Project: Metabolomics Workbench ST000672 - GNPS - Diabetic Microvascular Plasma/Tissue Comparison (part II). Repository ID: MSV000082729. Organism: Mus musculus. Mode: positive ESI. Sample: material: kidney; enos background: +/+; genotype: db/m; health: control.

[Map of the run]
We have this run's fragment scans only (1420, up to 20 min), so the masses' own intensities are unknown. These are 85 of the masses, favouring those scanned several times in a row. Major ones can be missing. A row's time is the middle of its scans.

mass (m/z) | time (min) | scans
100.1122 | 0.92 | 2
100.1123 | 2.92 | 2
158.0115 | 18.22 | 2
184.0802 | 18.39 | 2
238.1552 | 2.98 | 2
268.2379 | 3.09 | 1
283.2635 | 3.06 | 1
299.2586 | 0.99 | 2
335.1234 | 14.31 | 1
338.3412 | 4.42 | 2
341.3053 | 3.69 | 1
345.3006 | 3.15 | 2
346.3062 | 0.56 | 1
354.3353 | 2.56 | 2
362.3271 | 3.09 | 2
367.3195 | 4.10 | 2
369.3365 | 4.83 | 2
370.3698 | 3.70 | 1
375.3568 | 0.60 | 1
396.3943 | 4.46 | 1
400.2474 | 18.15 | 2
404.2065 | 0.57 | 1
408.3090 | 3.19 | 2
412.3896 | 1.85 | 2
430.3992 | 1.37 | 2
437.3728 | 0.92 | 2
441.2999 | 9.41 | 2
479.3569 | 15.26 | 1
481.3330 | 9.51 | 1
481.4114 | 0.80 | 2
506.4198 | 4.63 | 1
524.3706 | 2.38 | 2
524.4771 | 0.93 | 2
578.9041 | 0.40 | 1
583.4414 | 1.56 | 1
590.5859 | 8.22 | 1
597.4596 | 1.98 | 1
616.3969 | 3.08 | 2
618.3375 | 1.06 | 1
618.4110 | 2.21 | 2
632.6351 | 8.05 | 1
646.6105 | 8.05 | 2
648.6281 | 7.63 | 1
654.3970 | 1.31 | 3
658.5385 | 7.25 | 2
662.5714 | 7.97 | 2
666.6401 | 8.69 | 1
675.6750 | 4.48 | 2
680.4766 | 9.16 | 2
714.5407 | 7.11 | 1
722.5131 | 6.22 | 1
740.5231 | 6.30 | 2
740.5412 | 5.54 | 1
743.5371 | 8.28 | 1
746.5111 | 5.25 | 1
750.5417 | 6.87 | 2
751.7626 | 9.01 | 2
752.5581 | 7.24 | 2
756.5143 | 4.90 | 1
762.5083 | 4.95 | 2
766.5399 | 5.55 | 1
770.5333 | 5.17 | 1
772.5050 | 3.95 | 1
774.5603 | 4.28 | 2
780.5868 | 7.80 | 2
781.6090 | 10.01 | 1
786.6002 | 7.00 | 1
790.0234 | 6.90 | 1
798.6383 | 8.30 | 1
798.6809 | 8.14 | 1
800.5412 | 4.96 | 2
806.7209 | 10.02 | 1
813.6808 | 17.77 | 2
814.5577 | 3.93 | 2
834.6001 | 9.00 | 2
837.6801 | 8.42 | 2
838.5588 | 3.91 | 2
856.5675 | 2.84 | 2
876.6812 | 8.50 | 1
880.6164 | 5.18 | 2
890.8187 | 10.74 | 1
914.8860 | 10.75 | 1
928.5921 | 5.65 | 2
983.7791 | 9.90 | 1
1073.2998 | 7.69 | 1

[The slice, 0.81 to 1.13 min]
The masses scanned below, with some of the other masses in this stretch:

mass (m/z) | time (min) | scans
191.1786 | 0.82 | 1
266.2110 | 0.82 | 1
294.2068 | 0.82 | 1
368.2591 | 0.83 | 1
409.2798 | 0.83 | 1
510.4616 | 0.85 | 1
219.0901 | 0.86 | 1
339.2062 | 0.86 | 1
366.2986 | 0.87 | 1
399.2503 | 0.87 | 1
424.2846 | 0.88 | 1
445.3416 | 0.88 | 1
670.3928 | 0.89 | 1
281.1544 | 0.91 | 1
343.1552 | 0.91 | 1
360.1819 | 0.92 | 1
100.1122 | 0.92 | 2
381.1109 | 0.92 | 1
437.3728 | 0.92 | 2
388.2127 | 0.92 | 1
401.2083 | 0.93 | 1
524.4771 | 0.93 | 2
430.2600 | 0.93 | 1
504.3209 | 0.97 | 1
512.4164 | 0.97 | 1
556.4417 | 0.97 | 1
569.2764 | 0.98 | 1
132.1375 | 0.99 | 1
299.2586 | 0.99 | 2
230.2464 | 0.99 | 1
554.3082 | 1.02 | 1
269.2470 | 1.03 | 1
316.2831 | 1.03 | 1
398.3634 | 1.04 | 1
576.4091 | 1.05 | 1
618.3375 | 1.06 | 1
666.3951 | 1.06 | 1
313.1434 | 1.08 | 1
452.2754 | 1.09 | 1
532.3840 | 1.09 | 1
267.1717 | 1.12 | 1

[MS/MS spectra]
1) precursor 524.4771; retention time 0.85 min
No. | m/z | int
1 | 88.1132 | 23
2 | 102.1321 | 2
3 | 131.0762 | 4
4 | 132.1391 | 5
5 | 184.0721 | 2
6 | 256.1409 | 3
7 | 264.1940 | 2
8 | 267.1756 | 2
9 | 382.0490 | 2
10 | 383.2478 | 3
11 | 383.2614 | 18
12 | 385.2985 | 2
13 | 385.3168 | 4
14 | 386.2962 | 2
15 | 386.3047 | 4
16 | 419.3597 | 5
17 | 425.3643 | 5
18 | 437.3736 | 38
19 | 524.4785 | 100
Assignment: Fragments with one fitting formula: 132.1391 C7H18NO+, 88.1132 C5H14N+.

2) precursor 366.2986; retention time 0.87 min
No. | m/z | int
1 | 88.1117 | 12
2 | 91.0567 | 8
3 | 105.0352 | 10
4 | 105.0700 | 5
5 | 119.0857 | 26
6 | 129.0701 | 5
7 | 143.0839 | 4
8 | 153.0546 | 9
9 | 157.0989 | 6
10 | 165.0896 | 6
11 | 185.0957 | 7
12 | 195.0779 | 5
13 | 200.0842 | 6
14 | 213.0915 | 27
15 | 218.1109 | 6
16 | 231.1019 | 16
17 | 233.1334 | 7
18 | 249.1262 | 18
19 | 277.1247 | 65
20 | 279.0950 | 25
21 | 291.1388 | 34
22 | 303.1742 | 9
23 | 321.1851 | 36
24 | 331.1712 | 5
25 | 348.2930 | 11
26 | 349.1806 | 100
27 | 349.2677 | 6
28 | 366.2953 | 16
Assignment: Fragments with one fitting formula: 119.0857 C9H11+, 105.0700 C8H9+, 88.1117 C5H14N+.

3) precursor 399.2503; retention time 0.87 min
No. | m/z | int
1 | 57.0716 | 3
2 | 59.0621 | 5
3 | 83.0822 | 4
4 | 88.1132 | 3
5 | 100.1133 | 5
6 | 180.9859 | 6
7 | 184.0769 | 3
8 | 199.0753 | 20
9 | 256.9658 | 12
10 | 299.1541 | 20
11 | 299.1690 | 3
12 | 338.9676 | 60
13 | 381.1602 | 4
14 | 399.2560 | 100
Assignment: Fragments with one fitting formula: 100.1133 C6H14N+, 88.1132 C5H14N+.

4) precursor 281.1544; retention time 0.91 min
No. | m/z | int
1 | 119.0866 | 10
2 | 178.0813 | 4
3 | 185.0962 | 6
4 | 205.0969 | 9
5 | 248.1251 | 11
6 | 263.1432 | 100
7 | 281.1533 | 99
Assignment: Tentative formulas, best first: C19H21O2+ 0.93. The first would be C19H20O2 as [M+H]+. Assuming C19H21O2+: fragment formulas: 263.1432 C19H19O+, 185.0962 C13H13O+, 119.0866 C9H11+.

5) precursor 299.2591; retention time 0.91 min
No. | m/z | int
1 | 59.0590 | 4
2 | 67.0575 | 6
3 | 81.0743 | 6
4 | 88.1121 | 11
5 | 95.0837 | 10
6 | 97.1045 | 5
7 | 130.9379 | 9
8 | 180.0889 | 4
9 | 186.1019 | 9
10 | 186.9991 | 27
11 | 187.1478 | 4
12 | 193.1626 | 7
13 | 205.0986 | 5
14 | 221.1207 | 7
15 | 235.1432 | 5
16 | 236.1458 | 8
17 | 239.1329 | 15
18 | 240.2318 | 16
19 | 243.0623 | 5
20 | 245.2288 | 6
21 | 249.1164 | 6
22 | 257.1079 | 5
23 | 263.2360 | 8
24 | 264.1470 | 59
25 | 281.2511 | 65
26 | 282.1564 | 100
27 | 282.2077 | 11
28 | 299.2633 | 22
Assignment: Ion formula C18H35O3+; adduct and structure open. A better scan would help confirm this. Some main peaks are unassigned, so the spectrum may be mixed.

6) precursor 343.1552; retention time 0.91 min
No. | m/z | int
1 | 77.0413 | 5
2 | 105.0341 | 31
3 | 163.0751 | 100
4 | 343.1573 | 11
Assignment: [M+H]+ of C20H22O5; best candidate, uncertain: Di(propylene glycol) dibenzoate, CC(COCC(C)OC(=O)c1ccccc1)OC(=O)c1ccccc1. Confidence 0.68. Class: Benzene and substituted derivatives.
Peaks:
- 105.0341 C7H5O+
- 163.0751 C10H11O2+
- 343.1573 C20H23O5+ (precursor)
Structure candidates for C20H22O5 [M+H]+, most likely first:
- Di(propylene glycol) dibenzoate, CC(COCC(C)OC(=O)c1ccccc1)OC(=O)c1ccccc1 (68%)
- 2-(2-benzoyloxypropoxy)propyl benzoate, CC(COC(=O)c1ccccc1)OCC(C)OC(=O)c1ccccc1 (9%)
- 3-(3-benzoyloxypropoxy)propyl benzoate, O=C(OCCCOCCCOC(=O)c1ccccc1)c1ccccc1 (8%)
- 2-(1-benzoyloxypropan-2-yloxy)propyl benzoate, CC(COC(=O)c1ccccc1)OC(C)COC(=O)c1ccccc1 (8%)
- not listed (7%)

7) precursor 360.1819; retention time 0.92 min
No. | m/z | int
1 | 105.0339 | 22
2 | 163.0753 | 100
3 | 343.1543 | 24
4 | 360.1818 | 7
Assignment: Appears at about the same time as scan 6, and the two masses fit one molecule, C20H22O5, as [M+H]+ there and [M+NH4]+ here. [M+NH4]+ of C20H22O5; a weak lead is Di(propylene glycol) dibenzoate, CC(COCC(C)OC(=O)c1ccccc1)OC(=O)c1ccccc1 or something close to it. Confidence 0.58.
Peaks:
- 105.0339 C7H5O+
- 163.0753 C10H11O2+
- 343.1543 C20H23O5+ (NH3 lost)
- 360.1818 C20H26NO5+ (precursor)
Structure candidates for C20H22O5 [M+NH4]+, most likely first:
- Di(propylene glycol) dibenzoate, CC(COCC(C)OC(=O)c1ccccc1)OC(=O)c1ccccc1 (40%)
- 3-(3-benzoyloxypropoxy)propyl benzoate, O=C(OCCCOCCCOC(=O)c1ccccc1)c1ccccc1 (8%)
- 2-(2-benzoyloxypropoxy)propyl benzoate, CC(COC(=O)c1ccccc1)OCC(C)OC(=O)c1ccccc1 (4%)
- 2-(1-benzoyloxypropan-2-yloxy)propyl benzoate, CC(COC(=O)c1ccccc1)OC(C)COC(=O)c1ccccc1 (3%)
- not listed (45%)

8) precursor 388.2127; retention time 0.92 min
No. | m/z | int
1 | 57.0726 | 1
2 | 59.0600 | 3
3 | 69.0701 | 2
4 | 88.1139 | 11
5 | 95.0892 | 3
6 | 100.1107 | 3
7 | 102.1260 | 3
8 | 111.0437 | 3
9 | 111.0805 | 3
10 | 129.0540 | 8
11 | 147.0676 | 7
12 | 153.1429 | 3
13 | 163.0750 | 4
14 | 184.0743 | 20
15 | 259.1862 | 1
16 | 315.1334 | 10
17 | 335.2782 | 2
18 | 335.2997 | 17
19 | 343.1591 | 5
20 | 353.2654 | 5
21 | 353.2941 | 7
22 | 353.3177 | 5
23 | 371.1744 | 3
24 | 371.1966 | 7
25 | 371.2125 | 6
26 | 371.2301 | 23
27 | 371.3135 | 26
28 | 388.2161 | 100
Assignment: Fragments with one fitting formula: 69.0701 C5H9+, 59.0600 C2H7N2+.

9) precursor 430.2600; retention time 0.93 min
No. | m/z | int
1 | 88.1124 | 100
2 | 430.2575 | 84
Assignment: Fragments with one fitting formula: 88.1124 C5H14N+. Tentative formulas, best first: C25H36NO5+ 0.11.

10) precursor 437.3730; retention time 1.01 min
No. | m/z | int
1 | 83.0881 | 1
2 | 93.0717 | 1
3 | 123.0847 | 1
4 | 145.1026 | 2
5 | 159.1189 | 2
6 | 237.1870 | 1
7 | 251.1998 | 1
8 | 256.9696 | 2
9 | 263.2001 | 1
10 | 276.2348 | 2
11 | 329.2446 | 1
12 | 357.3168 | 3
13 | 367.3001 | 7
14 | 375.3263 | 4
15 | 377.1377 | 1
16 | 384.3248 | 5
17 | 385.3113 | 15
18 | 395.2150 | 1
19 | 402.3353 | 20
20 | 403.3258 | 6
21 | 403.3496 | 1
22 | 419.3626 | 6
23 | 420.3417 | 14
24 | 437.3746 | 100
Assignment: Mass differences fit H2O to 419.3626. Fragments with one fitting formula: 145.1026 C11H13+.

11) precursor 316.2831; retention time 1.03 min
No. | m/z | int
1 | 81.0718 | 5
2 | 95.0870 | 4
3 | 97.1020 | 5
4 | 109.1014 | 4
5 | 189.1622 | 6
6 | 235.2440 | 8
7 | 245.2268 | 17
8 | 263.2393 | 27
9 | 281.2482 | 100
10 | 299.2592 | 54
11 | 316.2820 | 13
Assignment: Ion formula C18H38NO3+; adduct and structure open. Confidence 1.00. Class: Fatty Acyls.
Peaks:
- 95.0870 C7H11+
- 97.1020 C7H13+
- 109.1014 C8H13+
- 235.2440 C17H31+
- 245.2268 C18H29+
- 263.2393 C18H31O+ (2 H2O + NH3 lost)
- 281.2482 C18H33O2+ (H2O + NH3 lost)
- 299.2592 C18H35O3+ (NH3 lost)
- 316.2820 C18H38NO3+ (precursor)

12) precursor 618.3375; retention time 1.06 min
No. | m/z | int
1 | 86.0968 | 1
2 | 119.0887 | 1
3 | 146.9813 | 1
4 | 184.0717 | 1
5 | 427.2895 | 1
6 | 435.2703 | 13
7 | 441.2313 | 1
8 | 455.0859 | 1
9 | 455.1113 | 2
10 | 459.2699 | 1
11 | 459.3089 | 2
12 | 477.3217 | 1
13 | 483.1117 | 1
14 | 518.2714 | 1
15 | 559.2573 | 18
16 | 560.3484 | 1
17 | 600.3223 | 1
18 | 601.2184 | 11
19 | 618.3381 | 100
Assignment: Best ion formula, uncertain: C28H54NNaO10P+.

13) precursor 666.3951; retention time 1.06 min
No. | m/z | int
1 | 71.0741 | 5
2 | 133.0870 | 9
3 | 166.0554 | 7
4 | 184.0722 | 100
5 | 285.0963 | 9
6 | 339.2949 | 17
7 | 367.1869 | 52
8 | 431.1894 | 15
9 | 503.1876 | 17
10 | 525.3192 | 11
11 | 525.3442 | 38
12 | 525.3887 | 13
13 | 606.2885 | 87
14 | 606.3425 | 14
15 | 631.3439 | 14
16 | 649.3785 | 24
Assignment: Best ion formula, uncertain: C32H61NO11P+. A better scan would help confirm this.

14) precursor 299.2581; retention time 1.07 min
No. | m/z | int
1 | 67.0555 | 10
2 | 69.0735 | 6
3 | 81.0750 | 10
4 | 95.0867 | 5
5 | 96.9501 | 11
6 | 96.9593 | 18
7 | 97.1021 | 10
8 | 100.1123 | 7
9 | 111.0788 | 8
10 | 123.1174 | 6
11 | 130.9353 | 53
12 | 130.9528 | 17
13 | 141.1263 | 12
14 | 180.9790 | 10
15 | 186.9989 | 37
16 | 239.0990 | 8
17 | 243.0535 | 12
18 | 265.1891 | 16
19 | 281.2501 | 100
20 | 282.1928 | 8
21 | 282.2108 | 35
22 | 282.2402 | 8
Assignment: Mass differences fit H2O to 281.2501. Fragments with one fitting formula: 123.1174 C9H15+, 97.1021 C7H13+, 67.0555 C5H7+.

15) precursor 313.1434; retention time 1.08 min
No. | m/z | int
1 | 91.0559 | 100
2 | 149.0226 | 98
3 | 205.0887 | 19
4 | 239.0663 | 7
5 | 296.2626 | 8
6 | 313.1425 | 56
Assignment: Ion formula C19H21O4+; adduct and structure open. A better scan would help confirm this.

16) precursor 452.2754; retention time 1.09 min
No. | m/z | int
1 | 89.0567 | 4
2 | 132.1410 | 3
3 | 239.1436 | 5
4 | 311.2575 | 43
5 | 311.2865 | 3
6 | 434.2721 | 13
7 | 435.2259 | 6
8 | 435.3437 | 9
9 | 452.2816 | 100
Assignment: Lipid: LPE 16:1 (C21H42NO7P, [M+H]+).
Peaks:
- 239.1436 C17H19O+
- 311.2575 C19H35O3+
- 452.2816 C21H43NO7P+ (precursor)

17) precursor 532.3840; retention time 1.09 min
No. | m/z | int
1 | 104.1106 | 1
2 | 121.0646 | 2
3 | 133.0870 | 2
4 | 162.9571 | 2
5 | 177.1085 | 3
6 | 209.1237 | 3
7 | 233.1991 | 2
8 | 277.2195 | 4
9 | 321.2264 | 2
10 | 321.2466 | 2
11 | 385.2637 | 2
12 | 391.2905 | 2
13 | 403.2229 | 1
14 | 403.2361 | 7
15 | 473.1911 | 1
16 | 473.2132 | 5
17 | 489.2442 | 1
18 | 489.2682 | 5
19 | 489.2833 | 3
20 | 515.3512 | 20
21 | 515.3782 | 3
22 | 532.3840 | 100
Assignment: Ion formula C28H54NO8+; adduct and structure open. A better scan would help confirm this.

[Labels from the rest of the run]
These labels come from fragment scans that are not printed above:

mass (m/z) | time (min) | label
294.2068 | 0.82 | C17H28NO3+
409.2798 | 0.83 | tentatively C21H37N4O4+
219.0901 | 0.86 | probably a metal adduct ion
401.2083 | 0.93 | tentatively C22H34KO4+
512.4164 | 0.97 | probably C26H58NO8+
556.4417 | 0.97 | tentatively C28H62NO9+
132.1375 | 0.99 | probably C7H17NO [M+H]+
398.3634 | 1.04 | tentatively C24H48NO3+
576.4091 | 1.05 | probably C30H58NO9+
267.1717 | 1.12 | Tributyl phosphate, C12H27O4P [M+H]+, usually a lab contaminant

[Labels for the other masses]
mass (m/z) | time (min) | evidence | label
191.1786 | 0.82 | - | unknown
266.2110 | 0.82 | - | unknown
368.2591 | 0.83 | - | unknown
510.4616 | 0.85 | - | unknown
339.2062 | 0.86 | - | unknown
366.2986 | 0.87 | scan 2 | unknown
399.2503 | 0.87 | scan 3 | unknown
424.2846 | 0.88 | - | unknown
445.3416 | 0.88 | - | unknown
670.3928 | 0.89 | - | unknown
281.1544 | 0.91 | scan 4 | unknown
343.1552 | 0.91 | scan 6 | tentatively Di(propylene glycol) dibenzoate, C20H22O5 [M+H]+, usually a lab contaminant
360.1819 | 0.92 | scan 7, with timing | probably [M+NH4]+ of the molecule that gives 343.1552 (tentatively Di(propylene glycol) dibenzoate), usually a lab contaminant
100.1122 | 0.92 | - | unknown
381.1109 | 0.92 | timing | probably [M+K]+ of the molecule that gives 343.1552 (tentatively Di(propylene glycol) dibenzoate), usually a lab contaminant
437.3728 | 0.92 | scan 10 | unknown
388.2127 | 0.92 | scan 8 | unknown
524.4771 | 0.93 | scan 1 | unknown
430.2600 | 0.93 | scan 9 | unknown
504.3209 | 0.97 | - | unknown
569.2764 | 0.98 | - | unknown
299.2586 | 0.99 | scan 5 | probably C18H35O3+ (the spectrum may be mixed)
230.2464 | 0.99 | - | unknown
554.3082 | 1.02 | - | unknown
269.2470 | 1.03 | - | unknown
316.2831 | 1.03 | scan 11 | C18H38NO3+
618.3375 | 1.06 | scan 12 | tentatively C28H54NNaO10P+
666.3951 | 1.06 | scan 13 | tentatively C32H61NO11P+
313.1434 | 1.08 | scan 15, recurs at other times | probably C19H21O4+ (perhaps background, or a peak's tail)
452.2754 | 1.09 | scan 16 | LPE 16:1, C21H42NO7P [M+H]+
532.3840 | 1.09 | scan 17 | probably C28H54NO8+

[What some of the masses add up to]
- At 0.91 min, 3 masses probably come from one molecule, tentatively Di(propylene glycol) dibenzoate (C20H22O5), usually a lab contaminant: 343.1552 [M+H]+, 360.1819 [M+NH4]+ and 381.1109 [M+K]+.